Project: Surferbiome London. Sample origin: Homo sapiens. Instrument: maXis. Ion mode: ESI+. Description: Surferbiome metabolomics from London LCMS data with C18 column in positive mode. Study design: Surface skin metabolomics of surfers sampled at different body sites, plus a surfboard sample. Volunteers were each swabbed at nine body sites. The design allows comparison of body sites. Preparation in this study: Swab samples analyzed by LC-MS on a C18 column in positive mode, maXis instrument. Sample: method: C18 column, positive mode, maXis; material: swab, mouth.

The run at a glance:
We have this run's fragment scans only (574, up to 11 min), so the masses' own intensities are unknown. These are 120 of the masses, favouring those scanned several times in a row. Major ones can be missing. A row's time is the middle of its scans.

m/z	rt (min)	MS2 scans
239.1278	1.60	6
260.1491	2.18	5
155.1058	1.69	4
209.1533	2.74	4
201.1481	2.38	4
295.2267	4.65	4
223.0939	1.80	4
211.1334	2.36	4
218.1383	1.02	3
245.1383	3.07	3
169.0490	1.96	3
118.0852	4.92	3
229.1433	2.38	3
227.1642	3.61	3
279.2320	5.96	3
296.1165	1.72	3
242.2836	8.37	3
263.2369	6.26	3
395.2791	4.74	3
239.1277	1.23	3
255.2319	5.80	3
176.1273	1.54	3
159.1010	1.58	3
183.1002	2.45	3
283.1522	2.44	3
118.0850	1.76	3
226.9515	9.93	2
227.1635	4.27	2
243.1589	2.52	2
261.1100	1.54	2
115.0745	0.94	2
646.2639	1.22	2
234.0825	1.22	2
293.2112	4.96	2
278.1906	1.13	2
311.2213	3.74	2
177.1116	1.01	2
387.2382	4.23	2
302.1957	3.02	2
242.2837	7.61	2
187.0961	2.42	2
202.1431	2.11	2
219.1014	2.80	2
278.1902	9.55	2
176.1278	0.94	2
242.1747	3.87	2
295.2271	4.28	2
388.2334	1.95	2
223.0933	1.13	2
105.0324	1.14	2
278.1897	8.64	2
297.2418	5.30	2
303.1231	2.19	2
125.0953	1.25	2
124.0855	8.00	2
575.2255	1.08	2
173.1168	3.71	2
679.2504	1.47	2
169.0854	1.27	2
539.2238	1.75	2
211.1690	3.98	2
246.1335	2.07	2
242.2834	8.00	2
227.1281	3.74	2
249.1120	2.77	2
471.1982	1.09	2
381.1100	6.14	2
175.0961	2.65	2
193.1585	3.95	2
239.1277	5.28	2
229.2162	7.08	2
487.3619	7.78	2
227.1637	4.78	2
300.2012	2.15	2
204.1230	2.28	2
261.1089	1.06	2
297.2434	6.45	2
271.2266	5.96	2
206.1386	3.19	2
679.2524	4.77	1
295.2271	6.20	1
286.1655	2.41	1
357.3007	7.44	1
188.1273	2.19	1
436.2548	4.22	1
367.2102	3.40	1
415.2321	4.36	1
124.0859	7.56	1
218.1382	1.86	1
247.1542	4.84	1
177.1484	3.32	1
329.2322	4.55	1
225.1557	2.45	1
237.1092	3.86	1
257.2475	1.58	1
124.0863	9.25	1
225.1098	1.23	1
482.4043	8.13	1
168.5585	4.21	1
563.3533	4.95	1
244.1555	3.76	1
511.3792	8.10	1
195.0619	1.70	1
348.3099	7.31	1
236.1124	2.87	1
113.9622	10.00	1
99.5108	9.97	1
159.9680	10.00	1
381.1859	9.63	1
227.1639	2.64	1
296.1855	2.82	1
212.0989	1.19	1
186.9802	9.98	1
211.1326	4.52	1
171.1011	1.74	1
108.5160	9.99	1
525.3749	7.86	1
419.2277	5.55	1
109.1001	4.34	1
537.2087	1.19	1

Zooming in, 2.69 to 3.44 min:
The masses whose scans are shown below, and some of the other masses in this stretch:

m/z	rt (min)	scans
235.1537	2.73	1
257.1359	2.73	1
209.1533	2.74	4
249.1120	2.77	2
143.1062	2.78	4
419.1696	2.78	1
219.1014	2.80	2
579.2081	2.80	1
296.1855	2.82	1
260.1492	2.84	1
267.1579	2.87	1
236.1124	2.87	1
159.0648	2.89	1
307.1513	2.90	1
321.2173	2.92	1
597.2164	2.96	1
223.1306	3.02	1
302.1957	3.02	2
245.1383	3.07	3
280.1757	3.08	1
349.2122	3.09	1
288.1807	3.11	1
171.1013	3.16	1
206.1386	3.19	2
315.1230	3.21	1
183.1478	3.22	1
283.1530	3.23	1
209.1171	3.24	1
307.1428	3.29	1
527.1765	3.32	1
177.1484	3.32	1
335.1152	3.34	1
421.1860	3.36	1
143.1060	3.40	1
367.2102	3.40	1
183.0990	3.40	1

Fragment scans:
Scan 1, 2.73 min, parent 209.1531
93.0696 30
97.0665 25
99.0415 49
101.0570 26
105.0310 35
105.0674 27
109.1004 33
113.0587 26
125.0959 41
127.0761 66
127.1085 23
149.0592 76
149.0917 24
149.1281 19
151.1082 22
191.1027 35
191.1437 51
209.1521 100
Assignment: Ion formula probably C13H21O2+. Much of the strong signal is not assigned to this ion.

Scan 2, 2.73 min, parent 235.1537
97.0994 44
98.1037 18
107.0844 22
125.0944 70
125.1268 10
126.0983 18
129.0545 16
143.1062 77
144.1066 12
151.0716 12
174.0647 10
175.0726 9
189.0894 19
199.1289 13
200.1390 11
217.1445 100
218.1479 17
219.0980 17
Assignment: Ion formula probably C11H23O5+. This scan alone may not settle the call.

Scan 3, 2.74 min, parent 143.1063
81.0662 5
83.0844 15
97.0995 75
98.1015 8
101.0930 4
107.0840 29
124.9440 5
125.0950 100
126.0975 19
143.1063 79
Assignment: Composition C8H15O2+; not identified further. This scan alone may not settle the call.

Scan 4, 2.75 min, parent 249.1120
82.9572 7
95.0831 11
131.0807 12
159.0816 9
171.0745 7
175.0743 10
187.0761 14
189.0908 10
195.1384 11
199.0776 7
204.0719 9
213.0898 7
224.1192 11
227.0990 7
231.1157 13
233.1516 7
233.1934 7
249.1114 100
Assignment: Ion formula probably C14H17O4+. This scan alone may not settle the call.

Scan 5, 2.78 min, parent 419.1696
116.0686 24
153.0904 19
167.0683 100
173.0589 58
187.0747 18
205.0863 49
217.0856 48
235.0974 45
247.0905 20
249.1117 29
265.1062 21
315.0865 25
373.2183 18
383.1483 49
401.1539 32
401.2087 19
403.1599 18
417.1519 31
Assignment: Composition C22H27O8+; not identified further.

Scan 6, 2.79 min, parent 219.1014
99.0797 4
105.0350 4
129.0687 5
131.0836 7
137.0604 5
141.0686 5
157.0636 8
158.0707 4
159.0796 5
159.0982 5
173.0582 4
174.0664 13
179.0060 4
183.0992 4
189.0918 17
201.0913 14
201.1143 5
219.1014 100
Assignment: Composition C13H15O3+; not identified further.

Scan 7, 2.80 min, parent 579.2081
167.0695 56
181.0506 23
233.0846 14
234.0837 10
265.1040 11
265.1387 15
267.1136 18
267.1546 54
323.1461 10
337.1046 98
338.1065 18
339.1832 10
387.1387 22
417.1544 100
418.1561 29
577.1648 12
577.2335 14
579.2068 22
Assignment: Neutral losses: C6H10O5 to 417.1544. Formula: undetermined. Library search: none.

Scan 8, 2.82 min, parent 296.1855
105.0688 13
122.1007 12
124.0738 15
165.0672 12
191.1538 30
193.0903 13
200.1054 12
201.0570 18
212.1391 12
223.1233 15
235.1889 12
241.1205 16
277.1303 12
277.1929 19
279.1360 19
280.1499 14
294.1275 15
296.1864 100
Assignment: Ion formula probably C16H26NO4+. This scan alone may not settle the call.

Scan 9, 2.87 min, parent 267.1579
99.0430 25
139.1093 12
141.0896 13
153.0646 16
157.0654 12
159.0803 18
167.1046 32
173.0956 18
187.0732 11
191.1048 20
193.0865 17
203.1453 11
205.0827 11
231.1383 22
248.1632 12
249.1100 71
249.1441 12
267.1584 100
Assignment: Ion formula probably C15H23O4+. This scan alone may not settle the call.

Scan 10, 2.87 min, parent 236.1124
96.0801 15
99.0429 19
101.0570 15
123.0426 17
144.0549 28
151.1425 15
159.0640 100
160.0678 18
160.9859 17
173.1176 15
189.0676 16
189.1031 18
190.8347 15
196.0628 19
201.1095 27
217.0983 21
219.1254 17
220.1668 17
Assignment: Ion formula probably C9H18NO6+. This scan alone may not settle the call. Much of the strong signal is not assigned to this ion.

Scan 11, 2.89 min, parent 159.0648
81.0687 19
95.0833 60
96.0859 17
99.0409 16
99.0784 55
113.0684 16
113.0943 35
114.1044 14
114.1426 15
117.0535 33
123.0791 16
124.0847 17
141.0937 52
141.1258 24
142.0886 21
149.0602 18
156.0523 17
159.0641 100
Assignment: Neutral losses: C2H2O to 117.0535. Low-mass fragments fit 117.0535 C5H9O3+, 81.0687 C6H9+. Formula: undetermined. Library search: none.

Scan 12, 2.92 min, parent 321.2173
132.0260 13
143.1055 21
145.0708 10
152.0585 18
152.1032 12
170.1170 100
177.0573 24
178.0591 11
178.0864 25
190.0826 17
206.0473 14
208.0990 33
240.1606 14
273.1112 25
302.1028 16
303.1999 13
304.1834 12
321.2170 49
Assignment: Likely formula C18H28N2O3 ([M+H]+, ion C18H29N2O3+).

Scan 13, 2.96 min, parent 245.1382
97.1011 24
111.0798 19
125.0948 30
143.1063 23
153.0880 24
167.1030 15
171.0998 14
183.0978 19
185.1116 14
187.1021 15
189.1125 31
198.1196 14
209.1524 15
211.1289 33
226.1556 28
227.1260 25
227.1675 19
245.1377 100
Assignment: Ion formula probably C12H21O5+.

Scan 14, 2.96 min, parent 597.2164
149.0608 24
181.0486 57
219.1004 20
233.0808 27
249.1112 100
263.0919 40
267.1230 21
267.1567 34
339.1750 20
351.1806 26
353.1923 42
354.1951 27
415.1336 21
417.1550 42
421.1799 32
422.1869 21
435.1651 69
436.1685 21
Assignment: Ion formula probably C26H38NaO14+. (p = 0.54).
Fragment ions: 181.0486 C9H9O4+; 219.1004 C13H15O3+; 233.0808 C13H13O4+; 249.1112 C14H17O4+; 263.0919 C14H15O5+; 267.1230 C14H19O5+; 339.1750 C16H28NaO6+; 351.1806 C19H27O6+; 415.1336 C20H24NaO8+; 421.1799 C20H30NaO8+; 422.1869 C20H31NaO8+•; 435.1651 C22H27O9+

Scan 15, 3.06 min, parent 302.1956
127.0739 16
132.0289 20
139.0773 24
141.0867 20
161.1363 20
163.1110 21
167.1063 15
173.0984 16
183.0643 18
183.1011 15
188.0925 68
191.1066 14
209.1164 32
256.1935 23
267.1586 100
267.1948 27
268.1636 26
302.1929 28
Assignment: Ion formula probably C15H28NO5+.

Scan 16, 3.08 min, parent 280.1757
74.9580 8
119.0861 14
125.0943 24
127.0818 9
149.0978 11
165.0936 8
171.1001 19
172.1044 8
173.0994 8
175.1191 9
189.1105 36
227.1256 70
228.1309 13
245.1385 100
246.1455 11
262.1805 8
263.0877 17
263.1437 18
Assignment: Tentatively the lipid MG 9:1;O2 (C12H22O6, [M+NH4]+). (p = 0.54).
Fragment ions: 171.1001 C9H15O3+; 189.1105 C9H17O4+ (loss of C3H9NO2); 227.1256 C12H19O4+ (loss of 2 H2O + NH3); 245.1385 C12H21O5+ (loss of H2O + NH3)

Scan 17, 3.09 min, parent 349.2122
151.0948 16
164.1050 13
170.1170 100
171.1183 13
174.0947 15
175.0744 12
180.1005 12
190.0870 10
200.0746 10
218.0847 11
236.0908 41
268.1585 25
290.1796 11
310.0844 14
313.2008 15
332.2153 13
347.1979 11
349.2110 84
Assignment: Likely formula C19H28N2O4 ([M+H]+, ion C19H29N2O4+).

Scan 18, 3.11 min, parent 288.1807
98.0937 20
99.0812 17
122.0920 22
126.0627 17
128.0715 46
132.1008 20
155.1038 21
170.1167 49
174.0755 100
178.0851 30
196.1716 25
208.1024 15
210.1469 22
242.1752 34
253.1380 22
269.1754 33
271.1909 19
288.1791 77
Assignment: Ion formula probably C14H26NO5+.

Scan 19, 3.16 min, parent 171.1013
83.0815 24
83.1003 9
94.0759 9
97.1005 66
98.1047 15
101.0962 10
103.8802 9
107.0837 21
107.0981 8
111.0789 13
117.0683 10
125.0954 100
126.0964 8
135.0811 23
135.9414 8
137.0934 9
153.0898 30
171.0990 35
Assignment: Composition C9H15O3+; not identified further. This scan alone may not settle the call. (p = 0.98).
Fragment ions: 97.1005 C7H13+ (loss of C2H2O3); 101.0962 C6H13O+ (loss of C3H2O2); 125.0954 C8H13O+ (loss of CH2O2); 153.0898 C9H13O2+ (loss of H2O); 171.0990 precursor

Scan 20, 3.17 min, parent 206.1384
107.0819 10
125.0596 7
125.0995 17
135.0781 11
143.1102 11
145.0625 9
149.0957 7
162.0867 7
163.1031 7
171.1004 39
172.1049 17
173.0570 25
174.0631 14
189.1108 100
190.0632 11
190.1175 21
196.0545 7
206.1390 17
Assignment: Composition C9H20NO4+; not identified further. This scan alone may not settle the call. (p = 0.97).
Fragment ions: 125.0596 C7H9O2+; 171.1004 C9H15O3+ (loss of H2O + NH3); 189.1108 C9H17O4+ (loss of NH3); 206.1390 precursor

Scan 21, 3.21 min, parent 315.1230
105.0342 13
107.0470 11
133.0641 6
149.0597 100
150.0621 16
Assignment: Likely formula C18H18O5 ([M+H]+, ion C18H19O5+). This scan alone may not settle the call. (p = 0.79).
Possible structures for C18H18O5 [M+H]+ (probability): Diethylene glycol dibenzoate, O=C(OCCOCCOC(=O)c1ccccc1)c1ccccc1: 0.17; not listed: 0.83
Fragment ions: 133.0641 C9H9O+; 149.0597 C9H9O2+

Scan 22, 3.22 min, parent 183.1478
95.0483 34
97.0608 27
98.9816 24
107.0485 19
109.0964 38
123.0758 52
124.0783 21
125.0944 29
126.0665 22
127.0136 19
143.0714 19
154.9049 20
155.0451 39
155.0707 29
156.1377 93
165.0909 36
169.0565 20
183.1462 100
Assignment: Formula: undetermined. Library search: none.

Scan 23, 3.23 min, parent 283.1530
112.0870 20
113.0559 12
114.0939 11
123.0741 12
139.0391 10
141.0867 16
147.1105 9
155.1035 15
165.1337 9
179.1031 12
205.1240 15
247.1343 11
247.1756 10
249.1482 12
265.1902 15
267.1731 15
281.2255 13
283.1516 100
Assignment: Ion formula probably C15H23O5+. This scan alone may not settle the call.

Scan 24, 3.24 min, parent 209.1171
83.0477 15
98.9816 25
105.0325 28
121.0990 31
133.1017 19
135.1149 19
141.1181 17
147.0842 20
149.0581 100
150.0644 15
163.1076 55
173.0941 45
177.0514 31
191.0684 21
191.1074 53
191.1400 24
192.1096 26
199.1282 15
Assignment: Ion formula probably C12H17O3+.

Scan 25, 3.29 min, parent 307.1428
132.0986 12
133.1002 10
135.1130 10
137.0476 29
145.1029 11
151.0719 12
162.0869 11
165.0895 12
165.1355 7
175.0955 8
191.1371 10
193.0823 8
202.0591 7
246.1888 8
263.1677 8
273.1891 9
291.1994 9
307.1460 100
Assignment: Low-mass fragments fit 133.1002 C10H13+. Formula: undetermined. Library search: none.

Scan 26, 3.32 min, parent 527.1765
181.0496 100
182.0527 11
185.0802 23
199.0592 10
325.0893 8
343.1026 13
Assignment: Tentatively COc1cc(C(=O)OCC2OC(Oc3cc(OC)c(OC)c(OC)c3)C(O)C(O)C2O)cc(OC)c1O or a related isomer (C24H30O13, [M+H]+). (p = 0.53). Class: Tannins.
Possible structures for C24H30O13 [M+H]+ (probability): COc1cc(C(=O)OCC2OC(Oc3cc(OC)c(OC)c(OC)c3)C(O)C(O)C2O)cc(OC)c1O: 0.12; COc1cc(OC)c(OC2OC(COC(=O)c3cc(OC)c(O)c(OC)c3)C(O)C(O)C2O)c(OC)c1 (in silico): 0.04; not listed: 0.84
Fragment ions: 181.0496 C9H9O4+; 185.0802 C9H13O4+; 199.0592 C9H11O5+; 325.0893 C15H17O8+; 343.1026 C15H19O9+

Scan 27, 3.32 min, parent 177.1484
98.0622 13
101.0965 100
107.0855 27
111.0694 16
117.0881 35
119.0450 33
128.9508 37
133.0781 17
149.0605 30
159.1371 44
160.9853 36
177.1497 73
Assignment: Neutral losses: H2O to 159.1371. Low-mass fragments fit 101.0965 C6H13O+. Formula: undetermined. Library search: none.

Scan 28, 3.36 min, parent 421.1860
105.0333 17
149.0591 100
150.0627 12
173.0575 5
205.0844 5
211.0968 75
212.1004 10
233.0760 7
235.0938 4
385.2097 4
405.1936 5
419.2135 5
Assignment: Composition C22H29O8+; not identified further. (p = 1.00). Class: Benzene and substituted derivatives.
Fragment ions: 105.0333 C7H5O+; 149.0591 C9H9O2+; 205.0844 C12H13O3+; 211.0968 C11H15O4+

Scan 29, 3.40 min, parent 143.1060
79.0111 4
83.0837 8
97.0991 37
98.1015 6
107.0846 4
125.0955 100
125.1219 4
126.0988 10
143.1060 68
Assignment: Composition C8H15O2+; not identified further. This scan alone may not settle the call. (p = 0.94).
Fragment ions: 107.0846 C8H11+ (loss of 2 H2O); 125.0955 C8H13O+ (loss of H2O); 143.1060 precursor

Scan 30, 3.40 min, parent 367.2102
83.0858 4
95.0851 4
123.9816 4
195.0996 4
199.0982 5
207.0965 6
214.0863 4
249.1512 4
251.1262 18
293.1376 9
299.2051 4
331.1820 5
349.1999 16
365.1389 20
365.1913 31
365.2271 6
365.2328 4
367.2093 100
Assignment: Ion formula probably C18H32NaO6+. This scan alone may not settle the call.

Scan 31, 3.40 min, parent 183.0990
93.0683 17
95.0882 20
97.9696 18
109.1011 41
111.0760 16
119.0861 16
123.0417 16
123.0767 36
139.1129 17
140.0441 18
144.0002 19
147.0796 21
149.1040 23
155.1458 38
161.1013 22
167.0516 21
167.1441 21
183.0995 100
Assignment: Ion formula probably C6H11N6O+. This scan alone may not settle the call. Much of the strong signal is not assigned to this ion.

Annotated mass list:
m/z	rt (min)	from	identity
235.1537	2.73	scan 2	tentatively C11H23O5+
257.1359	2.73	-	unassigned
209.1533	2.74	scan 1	tentatively C13H21O2+ (the spectrum may be mixed)
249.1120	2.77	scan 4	tentatively C14H17O4+
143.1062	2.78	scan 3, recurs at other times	probably C8H15O2+ (perhaps background, or a peak's tail)
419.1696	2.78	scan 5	probably C22H27O8+
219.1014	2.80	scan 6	probably C13H15O3+
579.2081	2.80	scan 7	unassigned
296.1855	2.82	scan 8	tentatively C16H26NO4+
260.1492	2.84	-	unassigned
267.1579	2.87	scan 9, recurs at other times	tentatively C15H23O4+ (perhaps background, or a peak's tail)
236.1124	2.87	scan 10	tentatively C9H18NO6+ (the spectrum may be mixed)
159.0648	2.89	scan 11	unassigned
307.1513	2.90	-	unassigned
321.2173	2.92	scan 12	probably C18H28N2O3 [M+H]+
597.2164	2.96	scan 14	tentatively C26H38NaO14+
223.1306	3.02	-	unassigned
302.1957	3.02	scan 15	tentatively C15H28NO5+
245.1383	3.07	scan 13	tentatively C12H21O5+
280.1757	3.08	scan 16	tentatively MG 9:1;O2, C12H22O6 [M+NH4]+
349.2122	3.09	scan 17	probably C19H28N2O4 [M+H]+
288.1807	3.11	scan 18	tentatively C14H26NO5+
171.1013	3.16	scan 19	probably C9H15O3+
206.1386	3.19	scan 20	probably C9H20NO4+
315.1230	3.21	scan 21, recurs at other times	probably C18H18O5 [M+H]+ (perhaps background, or a peak's tail)
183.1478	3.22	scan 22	unassigned
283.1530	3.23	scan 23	tentatively C15H23O5+
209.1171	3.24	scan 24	tentatively C12H17O3+
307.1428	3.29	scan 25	unassigned
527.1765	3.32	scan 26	tentatively COc1cc(C(=O)OCC2OC(Oc3cc(OC)c(OC)c(OC)c3)C(O)C(O)C2O)cc(OC)c1O or an isomer, C24H30O13 [M+H]+
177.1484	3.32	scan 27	unassigned
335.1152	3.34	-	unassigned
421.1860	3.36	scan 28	C22H29O8+
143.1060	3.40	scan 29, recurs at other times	probably C8H15O2+ (perhaps background, or a peak's tail)
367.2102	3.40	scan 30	tentatively C18H32NaO6+
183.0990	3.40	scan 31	tentatively C6H11N6O+ (the spectrum may be mixed)